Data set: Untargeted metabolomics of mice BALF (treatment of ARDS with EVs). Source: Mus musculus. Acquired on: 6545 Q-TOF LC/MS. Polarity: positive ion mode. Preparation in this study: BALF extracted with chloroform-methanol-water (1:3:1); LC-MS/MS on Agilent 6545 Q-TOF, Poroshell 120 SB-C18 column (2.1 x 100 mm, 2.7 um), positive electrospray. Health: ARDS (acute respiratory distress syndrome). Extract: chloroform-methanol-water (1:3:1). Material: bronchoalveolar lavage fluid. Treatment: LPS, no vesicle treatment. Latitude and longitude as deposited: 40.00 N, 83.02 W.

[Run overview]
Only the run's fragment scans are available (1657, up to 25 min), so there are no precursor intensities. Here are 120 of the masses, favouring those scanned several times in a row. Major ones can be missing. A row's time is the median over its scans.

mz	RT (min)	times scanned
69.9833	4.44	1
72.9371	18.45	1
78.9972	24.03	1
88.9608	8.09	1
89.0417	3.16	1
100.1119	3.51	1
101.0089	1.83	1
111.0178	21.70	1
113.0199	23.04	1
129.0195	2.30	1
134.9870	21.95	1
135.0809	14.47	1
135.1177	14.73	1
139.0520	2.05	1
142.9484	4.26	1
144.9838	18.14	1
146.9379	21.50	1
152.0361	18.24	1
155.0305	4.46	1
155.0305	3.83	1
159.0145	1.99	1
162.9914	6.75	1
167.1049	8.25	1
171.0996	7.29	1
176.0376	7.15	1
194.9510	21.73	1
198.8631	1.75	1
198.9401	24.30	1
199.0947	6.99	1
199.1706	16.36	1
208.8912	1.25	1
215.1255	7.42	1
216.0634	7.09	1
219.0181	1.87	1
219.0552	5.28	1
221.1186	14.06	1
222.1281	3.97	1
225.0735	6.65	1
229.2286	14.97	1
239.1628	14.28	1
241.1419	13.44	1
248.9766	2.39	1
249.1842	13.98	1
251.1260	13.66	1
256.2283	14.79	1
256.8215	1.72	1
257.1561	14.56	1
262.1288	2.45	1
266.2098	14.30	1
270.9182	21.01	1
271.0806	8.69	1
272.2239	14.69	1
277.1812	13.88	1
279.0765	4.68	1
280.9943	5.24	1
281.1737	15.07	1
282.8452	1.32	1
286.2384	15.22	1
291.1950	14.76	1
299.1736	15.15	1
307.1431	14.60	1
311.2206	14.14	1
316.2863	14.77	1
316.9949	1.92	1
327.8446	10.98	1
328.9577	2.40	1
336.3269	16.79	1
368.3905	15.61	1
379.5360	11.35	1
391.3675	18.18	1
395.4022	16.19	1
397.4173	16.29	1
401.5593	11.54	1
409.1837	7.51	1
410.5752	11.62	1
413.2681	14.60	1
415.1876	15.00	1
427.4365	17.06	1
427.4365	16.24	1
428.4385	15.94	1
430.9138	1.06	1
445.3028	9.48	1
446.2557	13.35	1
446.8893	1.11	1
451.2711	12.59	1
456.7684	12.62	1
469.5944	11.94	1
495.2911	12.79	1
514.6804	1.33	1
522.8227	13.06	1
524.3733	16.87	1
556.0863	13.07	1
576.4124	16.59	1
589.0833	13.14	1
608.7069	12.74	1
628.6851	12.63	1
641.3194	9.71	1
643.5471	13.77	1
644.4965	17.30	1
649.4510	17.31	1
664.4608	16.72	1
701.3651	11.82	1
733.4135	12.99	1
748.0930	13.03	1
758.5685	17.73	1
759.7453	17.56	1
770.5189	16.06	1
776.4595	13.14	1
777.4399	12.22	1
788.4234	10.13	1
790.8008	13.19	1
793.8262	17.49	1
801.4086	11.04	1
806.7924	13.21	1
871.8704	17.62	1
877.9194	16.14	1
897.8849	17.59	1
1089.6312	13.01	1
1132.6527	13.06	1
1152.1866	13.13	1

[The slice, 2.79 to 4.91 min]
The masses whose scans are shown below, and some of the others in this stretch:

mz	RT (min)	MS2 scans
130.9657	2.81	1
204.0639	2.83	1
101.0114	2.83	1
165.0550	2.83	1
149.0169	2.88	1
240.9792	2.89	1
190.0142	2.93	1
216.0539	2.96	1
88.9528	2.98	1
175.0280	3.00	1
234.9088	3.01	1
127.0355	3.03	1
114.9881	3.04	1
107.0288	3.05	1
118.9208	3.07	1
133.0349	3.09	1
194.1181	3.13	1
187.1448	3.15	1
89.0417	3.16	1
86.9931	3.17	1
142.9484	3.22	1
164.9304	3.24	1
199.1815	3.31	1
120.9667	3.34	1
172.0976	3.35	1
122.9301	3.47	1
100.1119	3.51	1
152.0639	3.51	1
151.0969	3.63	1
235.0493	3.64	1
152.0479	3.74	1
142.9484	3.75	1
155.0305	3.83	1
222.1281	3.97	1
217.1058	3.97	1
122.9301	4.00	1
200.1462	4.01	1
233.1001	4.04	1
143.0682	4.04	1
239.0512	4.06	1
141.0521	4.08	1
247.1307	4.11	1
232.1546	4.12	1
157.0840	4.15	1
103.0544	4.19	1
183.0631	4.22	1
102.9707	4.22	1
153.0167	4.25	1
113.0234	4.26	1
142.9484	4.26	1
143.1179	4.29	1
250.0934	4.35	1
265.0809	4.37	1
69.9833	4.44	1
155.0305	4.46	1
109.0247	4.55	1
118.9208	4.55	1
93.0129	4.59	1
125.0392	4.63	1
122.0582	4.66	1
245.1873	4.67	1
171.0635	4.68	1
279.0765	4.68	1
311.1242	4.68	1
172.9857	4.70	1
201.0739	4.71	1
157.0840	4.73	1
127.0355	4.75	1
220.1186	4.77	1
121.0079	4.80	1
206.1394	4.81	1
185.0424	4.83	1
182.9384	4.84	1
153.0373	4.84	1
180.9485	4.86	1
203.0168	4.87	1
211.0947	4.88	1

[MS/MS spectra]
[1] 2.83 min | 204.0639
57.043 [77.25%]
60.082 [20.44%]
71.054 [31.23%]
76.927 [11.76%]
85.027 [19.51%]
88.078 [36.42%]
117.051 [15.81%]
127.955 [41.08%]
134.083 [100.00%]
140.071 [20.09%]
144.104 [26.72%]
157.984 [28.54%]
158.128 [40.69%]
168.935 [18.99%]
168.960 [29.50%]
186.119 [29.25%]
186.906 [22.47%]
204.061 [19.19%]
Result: Ion formula probably C9H11NNaO3+. Another ion of the same compound would help confirm this.

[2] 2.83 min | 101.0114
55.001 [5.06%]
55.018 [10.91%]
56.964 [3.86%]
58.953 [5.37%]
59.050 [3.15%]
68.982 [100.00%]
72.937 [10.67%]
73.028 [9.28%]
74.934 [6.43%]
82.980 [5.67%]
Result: Likely inorganic or metal-containing ion. Confidence 0.80.

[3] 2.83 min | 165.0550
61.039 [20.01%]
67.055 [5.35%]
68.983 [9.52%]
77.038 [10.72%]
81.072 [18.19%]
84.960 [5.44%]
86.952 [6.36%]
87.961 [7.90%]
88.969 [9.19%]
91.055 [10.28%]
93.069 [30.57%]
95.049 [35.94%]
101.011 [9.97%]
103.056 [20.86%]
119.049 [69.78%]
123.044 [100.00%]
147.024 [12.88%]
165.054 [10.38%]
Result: The ion is C9H9O3+. Confidence 1.00.
Peak formulas, by exact mass:
  165.054 C9H9O3+ precursor
  123.044 C7H7O2+ (loss of C2H2O)
  119.049 C8H7O+ (loss of CH2O2)
  95.049 C6H7O+ (loss of C3H2O2)
  93.069 C7H9+ (loss of C2O3)
  91.055 C7H7+ (loss of C2H2O3)
  77.038 C6H5+ (loss of C3H4O3)
  67.055 C5H7+ (loss of C4H2O3)

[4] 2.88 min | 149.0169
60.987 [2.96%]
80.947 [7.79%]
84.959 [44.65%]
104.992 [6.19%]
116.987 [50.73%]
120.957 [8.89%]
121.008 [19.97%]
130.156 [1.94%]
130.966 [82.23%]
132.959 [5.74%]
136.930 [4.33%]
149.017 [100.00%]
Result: Likely inorganic or metal-containing ion. Confidence 0.80.

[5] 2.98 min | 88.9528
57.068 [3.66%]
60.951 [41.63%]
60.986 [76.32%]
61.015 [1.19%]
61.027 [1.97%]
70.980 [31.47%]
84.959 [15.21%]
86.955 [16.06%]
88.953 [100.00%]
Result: Likely inorganic or metal-containing ion. Confidence 0.80.

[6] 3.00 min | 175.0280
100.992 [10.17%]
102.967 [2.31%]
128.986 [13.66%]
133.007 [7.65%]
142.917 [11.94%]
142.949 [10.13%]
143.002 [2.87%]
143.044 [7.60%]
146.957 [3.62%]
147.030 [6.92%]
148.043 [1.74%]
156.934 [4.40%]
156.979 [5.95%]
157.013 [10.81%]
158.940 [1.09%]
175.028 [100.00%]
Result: Likely inorganic or metal-containing ion. A better scan would help confirm this. Confidence 0.76.

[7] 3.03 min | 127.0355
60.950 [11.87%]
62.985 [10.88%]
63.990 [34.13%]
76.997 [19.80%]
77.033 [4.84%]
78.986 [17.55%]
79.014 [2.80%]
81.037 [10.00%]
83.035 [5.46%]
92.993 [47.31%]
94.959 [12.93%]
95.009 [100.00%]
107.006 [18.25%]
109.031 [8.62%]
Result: Probably not a sample metabolite as such: magnesium adduct ion, MgC3H7N2O2+. A better scan would help confirm this. Confidence 0.52.

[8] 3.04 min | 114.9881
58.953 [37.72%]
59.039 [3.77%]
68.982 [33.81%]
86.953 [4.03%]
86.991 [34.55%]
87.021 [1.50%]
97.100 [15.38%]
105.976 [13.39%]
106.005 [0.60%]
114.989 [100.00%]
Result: Likely inorganic or metal-containing ion. A better scan would help confirm this. Confidence 0.57.

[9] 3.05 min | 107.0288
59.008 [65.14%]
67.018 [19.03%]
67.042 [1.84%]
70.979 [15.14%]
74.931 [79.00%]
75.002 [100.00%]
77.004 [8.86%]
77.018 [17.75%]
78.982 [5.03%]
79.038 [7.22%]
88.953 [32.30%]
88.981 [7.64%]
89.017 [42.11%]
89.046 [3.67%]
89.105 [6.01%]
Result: Mass differences fit H2O to 89.017, CH2O to 77.018, CH4O to 75.002. No confident formula. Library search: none.

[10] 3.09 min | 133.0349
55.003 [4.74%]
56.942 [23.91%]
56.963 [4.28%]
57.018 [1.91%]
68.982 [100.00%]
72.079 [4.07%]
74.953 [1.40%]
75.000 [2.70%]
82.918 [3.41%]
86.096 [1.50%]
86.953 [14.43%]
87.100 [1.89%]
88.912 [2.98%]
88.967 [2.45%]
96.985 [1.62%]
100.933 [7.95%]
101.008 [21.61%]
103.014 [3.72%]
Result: Probably not a sample metabolite as such: magnesium adduct ion, MgC3H9O4+. Confidence 0.74.

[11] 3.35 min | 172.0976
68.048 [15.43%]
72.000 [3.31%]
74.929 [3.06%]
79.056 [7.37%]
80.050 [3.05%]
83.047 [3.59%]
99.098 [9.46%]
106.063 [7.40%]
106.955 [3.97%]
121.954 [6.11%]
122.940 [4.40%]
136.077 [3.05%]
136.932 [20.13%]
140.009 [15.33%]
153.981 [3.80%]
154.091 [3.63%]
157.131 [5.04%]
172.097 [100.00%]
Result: C8H14NO3+; most likely C8H13NO3 as [M+H]+. No structure assigned.

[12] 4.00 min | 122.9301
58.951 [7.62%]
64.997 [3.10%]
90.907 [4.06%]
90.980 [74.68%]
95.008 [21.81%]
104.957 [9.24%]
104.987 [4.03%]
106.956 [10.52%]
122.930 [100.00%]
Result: Likely inorganic or metal-containing ion. Confidence 0.80.

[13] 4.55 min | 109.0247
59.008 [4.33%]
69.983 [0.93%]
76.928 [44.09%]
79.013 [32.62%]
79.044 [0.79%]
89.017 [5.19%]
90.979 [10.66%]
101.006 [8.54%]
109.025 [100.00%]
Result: Mass differences fit HF to 89.017, CH2O to 79.013. No confident formula. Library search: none.

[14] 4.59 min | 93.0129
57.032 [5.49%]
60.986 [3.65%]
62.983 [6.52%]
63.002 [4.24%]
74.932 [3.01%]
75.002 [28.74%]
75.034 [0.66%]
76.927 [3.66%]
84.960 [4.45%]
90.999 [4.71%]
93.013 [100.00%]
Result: Mass differences fit H2O to 75.002, CH2O to 63.002, CH4O to 60.986. No confident formula. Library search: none.

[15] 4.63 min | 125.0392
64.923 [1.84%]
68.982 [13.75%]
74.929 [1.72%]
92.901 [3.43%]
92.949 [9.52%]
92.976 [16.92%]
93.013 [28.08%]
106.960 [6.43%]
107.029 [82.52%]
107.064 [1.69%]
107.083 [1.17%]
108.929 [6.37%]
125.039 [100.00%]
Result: Probably not a sample metabolite as such: aluminium adduct ion, AlC2H10O4+. Confidence 0.79.

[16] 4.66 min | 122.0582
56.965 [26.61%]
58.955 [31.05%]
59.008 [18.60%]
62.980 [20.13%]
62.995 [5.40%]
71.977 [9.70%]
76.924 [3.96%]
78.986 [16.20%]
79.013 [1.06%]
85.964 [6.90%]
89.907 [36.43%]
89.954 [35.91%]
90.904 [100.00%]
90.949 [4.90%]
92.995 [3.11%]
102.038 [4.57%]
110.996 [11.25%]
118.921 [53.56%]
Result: Ion formula probably C5H9NNaO+. Another ion of the same compound would help confirm this. Much of the strong signal is not assigned to this ion.

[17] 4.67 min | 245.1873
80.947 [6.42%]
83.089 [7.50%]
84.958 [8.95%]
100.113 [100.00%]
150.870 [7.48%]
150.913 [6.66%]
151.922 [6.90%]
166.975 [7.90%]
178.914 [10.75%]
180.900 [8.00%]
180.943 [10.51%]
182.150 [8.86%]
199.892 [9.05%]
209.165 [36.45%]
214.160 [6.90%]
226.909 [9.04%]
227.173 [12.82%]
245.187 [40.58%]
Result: C12H25N2O3+; most likely C12H24N2O3 as [M+H]+. No structure assigned. Confidence 0.79.
Peak formulas, by exact mass:
  245.187 C12H25N2O3+ precursor
  209.165 C12H21N2O+ (loss of 2 H2O)
  100.113 C6H14N+ (loss of C6H11NO3)

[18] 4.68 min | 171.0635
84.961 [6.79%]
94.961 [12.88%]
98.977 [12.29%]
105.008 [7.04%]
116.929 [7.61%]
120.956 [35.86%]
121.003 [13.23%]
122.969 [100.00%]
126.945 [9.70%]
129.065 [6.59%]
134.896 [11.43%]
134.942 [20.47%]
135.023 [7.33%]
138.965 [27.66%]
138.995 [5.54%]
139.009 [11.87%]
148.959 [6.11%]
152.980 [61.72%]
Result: Likely inorganic or metal-containing ion. Confidence 0.80.

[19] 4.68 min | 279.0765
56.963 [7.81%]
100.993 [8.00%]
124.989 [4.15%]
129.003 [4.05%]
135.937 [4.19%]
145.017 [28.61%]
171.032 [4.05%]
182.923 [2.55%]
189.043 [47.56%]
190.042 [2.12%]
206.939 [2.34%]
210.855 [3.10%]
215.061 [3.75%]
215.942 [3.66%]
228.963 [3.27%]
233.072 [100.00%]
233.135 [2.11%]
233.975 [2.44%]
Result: Likely metal adduct ion. Confidence 0.82.

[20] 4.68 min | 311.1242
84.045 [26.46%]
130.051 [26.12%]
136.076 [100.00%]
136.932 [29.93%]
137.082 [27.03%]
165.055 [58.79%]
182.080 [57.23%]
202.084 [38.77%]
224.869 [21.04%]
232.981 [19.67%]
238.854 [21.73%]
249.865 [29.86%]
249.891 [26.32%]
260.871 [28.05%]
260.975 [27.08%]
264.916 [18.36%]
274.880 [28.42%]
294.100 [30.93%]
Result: [M+H]+ of C14H18N2O6; probably Glutamyltyrosine, NC(CCC(=O)NC(Cc1ccc(O)cc1)C(=O)O)C(=O)O or a near isomer.

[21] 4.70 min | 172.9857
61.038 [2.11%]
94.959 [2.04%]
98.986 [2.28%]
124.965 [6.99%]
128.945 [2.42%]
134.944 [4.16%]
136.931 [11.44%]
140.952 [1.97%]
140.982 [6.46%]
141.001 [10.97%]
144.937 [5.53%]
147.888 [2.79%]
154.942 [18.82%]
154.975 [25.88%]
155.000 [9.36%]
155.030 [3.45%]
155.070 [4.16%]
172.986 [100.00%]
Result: Likely inorganic or metal-containing ion. A better scan would help confirm this. Confidence 0.78.

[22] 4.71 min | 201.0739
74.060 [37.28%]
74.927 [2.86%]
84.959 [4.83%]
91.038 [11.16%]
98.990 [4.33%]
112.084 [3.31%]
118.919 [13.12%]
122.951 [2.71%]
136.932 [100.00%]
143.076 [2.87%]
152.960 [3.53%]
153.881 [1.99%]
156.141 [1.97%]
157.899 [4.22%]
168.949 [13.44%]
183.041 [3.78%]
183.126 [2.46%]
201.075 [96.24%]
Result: No confident formula. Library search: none.

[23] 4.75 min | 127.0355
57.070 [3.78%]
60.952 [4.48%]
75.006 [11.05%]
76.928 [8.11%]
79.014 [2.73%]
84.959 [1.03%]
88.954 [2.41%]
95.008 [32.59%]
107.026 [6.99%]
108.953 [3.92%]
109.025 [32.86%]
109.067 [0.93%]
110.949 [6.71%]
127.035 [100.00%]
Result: Mass differences fit H2O to 109.025, CH4O to 95.008. No confident formula. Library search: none.

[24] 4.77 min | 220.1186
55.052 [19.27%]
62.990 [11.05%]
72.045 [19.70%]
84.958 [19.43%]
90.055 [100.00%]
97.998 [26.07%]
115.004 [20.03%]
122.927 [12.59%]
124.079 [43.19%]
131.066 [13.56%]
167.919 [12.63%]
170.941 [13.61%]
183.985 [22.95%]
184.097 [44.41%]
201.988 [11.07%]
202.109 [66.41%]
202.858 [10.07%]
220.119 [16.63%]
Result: Tentatively pantothenic acid, CC(C)(CO)C(O)C(=O)NCCC(=O)O (C9H17NO5, [M+H]+).

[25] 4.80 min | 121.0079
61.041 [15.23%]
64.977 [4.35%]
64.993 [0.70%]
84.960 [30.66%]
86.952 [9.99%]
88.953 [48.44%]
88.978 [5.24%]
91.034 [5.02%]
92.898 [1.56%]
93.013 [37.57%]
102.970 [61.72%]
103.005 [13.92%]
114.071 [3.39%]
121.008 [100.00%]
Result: Likely inorganic or metal-containing ion. Confidence 0.80.

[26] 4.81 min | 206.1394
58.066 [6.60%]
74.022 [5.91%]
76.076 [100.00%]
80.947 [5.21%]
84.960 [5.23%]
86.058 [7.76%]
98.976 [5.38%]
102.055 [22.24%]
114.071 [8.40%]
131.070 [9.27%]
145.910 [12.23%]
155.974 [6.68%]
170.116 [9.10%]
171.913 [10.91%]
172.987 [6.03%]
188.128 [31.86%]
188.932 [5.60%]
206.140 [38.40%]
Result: Tentatively Dexpanthenol, CC(C)(CO)C(O)C(=O)NCCCO (C9H19NO4, [M+H]+). Confidence 0.58. Class: Fatty Acyls.
Candidates for C9H19NO4 [M+H]+, with the chance of each:
  Dexpanthenol, CC(C)(CO)C(O)C(=O)NCCCO (0.58)
  none of these (0.42)
Peak formulas, by exact mass:
  206.140 C9H20NO4+ precursor
  188.128 C9H18NO3+ (loss of H2O)
  131.070 C6H11O3+ (loss of C3H9NO)
  102.055 C4H8NO2+ (loss of C5H12O2)
  76.076 C3H10NO+ (loss of C6H10O3)
  74.022 C2H4NO2+ (loss of C7H16O2)
  58.066 C3H8N+ (loss of C6H12O4)

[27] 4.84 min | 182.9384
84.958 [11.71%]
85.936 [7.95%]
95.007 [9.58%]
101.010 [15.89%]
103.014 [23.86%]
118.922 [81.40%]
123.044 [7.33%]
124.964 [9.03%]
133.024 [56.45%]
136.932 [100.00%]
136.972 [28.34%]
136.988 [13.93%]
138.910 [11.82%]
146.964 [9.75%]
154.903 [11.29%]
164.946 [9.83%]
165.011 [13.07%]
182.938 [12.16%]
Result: Likely inorganic or metal-containing ion. A better scan would help confirm this. Confidence 0.77.

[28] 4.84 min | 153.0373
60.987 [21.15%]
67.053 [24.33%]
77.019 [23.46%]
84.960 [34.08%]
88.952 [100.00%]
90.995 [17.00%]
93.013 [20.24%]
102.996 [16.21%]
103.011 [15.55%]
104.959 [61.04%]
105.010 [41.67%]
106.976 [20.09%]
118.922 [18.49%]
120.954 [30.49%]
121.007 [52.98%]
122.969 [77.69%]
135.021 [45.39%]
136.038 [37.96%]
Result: No confident formula. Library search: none.

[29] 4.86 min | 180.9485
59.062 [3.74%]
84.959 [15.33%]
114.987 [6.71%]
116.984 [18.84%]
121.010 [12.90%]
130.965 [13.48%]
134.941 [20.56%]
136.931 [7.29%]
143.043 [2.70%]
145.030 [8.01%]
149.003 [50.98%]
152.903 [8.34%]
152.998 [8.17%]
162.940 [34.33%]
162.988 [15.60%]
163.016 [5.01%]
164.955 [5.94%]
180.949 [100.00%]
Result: Likely inorganic or metal-containing ion. Confidence 0.80.

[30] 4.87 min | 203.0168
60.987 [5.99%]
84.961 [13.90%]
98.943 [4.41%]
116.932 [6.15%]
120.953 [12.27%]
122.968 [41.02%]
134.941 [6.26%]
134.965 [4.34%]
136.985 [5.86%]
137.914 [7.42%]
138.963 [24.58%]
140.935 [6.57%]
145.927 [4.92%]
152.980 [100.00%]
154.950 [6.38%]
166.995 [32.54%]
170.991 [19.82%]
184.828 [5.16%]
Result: Likely inorganic or metal-containing ion. Confidence 0.80.

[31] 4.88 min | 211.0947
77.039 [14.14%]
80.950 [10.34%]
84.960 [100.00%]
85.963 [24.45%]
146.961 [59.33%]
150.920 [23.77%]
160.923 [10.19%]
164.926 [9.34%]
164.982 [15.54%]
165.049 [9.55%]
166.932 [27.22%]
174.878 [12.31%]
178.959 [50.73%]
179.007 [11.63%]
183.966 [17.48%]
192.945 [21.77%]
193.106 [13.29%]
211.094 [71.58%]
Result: The ion is C9H16NaO4+. Another ion of the same compound would help confirm this. Much of the strong signal is not assigned to this ion.

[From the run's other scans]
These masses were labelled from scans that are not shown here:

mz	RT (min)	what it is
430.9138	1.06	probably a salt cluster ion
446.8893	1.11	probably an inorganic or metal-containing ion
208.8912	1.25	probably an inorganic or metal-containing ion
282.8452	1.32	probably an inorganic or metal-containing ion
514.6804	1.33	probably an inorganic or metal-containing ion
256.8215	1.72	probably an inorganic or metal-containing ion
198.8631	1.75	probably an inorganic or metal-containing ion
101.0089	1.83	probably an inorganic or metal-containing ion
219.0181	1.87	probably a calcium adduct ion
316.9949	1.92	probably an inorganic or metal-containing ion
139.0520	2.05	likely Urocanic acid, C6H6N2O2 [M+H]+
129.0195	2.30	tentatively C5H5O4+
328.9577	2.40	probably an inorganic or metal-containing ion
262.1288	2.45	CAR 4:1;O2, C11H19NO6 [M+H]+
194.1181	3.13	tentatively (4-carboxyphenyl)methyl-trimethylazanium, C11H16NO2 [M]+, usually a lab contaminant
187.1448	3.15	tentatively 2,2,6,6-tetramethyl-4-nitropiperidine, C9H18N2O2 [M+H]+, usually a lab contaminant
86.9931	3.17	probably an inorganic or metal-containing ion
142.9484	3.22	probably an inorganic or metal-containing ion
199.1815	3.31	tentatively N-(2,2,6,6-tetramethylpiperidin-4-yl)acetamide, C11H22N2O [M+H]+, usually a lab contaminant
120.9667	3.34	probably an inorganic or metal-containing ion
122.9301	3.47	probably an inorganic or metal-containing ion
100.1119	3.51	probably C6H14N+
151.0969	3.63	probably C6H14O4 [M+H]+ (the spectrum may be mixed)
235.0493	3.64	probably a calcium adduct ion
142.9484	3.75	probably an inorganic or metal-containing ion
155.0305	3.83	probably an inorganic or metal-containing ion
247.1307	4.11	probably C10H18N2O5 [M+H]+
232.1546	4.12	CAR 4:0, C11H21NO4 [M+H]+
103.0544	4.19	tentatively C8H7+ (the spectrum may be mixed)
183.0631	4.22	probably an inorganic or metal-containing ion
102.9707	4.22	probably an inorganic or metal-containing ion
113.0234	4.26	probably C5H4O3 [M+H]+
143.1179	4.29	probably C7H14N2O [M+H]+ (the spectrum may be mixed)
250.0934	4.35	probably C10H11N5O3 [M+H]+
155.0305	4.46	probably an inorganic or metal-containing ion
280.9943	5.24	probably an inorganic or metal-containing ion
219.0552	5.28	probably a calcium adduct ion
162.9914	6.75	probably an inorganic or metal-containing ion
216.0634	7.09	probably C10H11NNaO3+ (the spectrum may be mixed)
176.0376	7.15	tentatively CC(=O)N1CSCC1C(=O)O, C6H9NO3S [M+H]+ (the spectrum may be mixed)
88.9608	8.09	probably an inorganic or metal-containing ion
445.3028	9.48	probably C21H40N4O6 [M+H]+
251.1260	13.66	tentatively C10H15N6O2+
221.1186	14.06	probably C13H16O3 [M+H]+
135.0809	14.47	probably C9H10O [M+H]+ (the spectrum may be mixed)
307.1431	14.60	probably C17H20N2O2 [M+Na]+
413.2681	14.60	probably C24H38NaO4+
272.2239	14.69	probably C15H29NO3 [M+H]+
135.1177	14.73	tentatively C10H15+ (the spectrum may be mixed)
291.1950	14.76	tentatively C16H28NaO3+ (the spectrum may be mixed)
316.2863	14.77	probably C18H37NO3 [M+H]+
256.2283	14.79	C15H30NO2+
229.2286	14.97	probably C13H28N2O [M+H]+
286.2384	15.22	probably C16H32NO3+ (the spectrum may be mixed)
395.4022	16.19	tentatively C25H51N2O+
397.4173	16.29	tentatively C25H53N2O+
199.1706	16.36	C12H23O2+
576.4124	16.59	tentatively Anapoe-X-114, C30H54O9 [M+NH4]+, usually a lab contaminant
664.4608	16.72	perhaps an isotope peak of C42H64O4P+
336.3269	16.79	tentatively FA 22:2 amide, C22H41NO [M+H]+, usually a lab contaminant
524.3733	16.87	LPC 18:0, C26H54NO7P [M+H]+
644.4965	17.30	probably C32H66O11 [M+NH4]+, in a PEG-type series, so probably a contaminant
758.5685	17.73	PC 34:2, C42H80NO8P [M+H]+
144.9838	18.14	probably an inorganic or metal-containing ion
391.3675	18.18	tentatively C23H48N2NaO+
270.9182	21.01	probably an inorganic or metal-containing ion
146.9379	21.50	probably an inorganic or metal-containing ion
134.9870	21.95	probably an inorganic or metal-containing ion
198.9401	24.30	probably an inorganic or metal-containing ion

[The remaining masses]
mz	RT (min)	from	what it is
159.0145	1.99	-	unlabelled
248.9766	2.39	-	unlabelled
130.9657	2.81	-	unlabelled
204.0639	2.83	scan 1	tentatively C9H11NNaO3+
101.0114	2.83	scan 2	probably an inorganic or metal-containing ion
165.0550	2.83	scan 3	C9H9O3+
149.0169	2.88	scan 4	probably an inorganic or metal-containing ion
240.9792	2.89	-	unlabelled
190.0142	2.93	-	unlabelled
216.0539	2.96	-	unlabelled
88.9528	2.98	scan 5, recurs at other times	probably an inorganic or metal-containing ion (perhaps background, or a peak's tail)
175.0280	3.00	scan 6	probably an inorganic or metal-containing ion
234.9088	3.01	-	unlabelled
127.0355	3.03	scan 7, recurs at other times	probably a magnesium adduct ion (perhaps background, or a peak's tail)
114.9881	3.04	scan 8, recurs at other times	probably an inorganic or metal-containing ion (perhaps background, or a peak's tail)
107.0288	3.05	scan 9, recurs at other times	unlabelled (perhaps background, or a peak's tail)
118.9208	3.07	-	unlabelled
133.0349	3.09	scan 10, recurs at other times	probably a magnesium adduct ion (perhaps background, or a peak's tail)
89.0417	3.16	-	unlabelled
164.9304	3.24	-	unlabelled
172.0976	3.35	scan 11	probably C8H13NO3 [M+H]+
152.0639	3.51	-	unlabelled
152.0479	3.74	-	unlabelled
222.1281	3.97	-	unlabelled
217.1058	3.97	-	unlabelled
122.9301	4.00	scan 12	probably an inorganic or metal-containing ion
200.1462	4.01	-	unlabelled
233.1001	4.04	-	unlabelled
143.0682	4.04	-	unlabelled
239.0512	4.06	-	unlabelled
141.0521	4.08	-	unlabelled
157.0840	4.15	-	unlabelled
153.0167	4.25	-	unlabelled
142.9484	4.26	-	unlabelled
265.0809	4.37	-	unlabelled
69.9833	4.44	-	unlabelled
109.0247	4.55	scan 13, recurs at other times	unlabelled (perhaps background, or a peak's tail)
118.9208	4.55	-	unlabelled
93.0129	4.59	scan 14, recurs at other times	unlabelled (perhaps background, or a peak's tail)
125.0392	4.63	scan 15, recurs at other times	probably an aluminium adduct ion (perhaps background, or a peak's tail)
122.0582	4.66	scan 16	tentatively C5H9NNaO+ (the spectrum may be mixed)
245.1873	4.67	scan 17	probably C12H24N2O3 [M+H]+
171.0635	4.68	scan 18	probably an inorganic or metal-containing ion
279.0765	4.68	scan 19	probably a metal adduct ion
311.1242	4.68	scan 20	likely Glutamyltyrosine or an isomer, C14H18N2O6 [M+H]+
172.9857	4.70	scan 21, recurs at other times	probably an inorganic or metal-containing ion (perhaps background, or a peak's tail)
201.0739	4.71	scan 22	unlabelled
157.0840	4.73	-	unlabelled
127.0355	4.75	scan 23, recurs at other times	unlabelled (perhaps background, or a peak's tail)
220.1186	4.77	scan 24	tentatively pantothenic acid, C9H17NO5 [M+H]+
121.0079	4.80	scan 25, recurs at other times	probably an inorganic or metal-containing ion (perhaps background, or a peak's tail)
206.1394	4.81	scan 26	tentatively Dexpanthenol, C9H19NO4 [M+H]+
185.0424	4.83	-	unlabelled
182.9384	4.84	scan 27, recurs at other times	probably an inorganic or metal-containing ion (perhaps background, or a peak's tail)
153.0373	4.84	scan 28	unlabelled
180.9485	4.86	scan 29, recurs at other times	probably an inorganic or metal-containing ion (perhaps background, or a peak's tail)
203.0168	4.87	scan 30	probably an inorganic or metal-containing ion
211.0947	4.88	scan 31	probably C9H16NaO4+ (the spectrum may be mixed)
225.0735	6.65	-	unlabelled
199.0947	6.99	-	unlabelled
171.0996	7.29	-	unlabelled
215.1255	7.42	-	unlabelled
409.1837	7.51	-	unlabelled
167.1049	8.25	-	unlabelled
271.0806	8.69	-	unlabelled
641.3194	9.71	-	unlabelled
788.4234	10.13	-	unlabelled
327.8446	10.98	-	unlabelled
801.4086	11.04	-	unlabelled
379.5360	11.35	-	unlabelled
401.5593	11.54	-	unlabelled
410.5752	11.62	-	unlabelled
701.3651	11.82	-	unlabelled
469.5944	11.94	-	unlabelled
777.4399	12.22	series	likely an ethoxylated polymer, in a series with steps of C2H4O
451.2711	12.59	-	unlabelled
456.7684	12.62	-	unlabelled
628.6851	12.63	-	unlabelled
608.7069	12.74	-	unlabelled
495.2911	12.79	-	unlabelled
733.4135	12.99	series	likely an ethoxylated polymer, in a series with steps of C2H4O
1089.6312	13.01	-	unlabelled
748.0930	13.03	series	likely an ethoxylated polymer, in a series with steps of C2H4O
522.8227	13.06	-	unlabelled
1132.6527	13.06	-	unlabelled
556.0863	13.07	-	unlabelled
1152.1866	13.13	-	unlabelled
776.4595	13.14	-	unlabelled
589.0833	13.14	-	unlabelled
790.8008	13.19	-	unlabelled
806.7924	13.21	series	likely an ethoxylated polymer, in a series with steps of C2H4O
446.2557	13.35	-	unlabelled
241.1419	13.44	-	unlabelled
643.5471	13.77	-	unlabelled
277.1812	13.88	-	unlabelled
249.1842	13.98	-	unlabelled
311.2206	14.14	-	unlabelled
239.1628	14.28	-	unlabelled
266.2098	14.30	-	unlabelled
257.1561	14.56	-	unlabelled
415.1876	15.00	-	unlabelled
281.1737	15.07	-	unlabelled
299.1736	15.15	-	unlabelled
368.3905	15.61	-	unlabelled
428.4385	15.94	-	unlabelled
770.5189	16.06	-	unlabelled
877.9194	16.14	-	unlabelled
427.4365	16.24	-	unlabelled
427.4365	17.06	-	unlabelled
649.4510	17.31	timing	probably [M+Na]+ of the molecule that gives 644.4965 (C32H66O11), in a PEG-type series, so probably a contaminant
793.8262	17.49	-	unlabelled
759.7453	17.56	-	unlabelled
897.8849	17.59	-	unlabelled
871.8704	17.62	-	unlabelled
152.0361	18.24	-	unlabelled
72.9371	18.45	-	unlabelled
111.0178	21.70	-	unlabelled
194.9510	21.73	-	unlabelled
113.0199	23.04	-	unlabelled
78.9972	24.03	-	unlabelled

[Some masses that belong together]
- At 17.30 min, 2 masses probably come from one molecule, C32H66O11, in a PEG-type series, so probably a contaminant: 644.4965 [M+NH4]+ and 649.4510 [M+Na]+.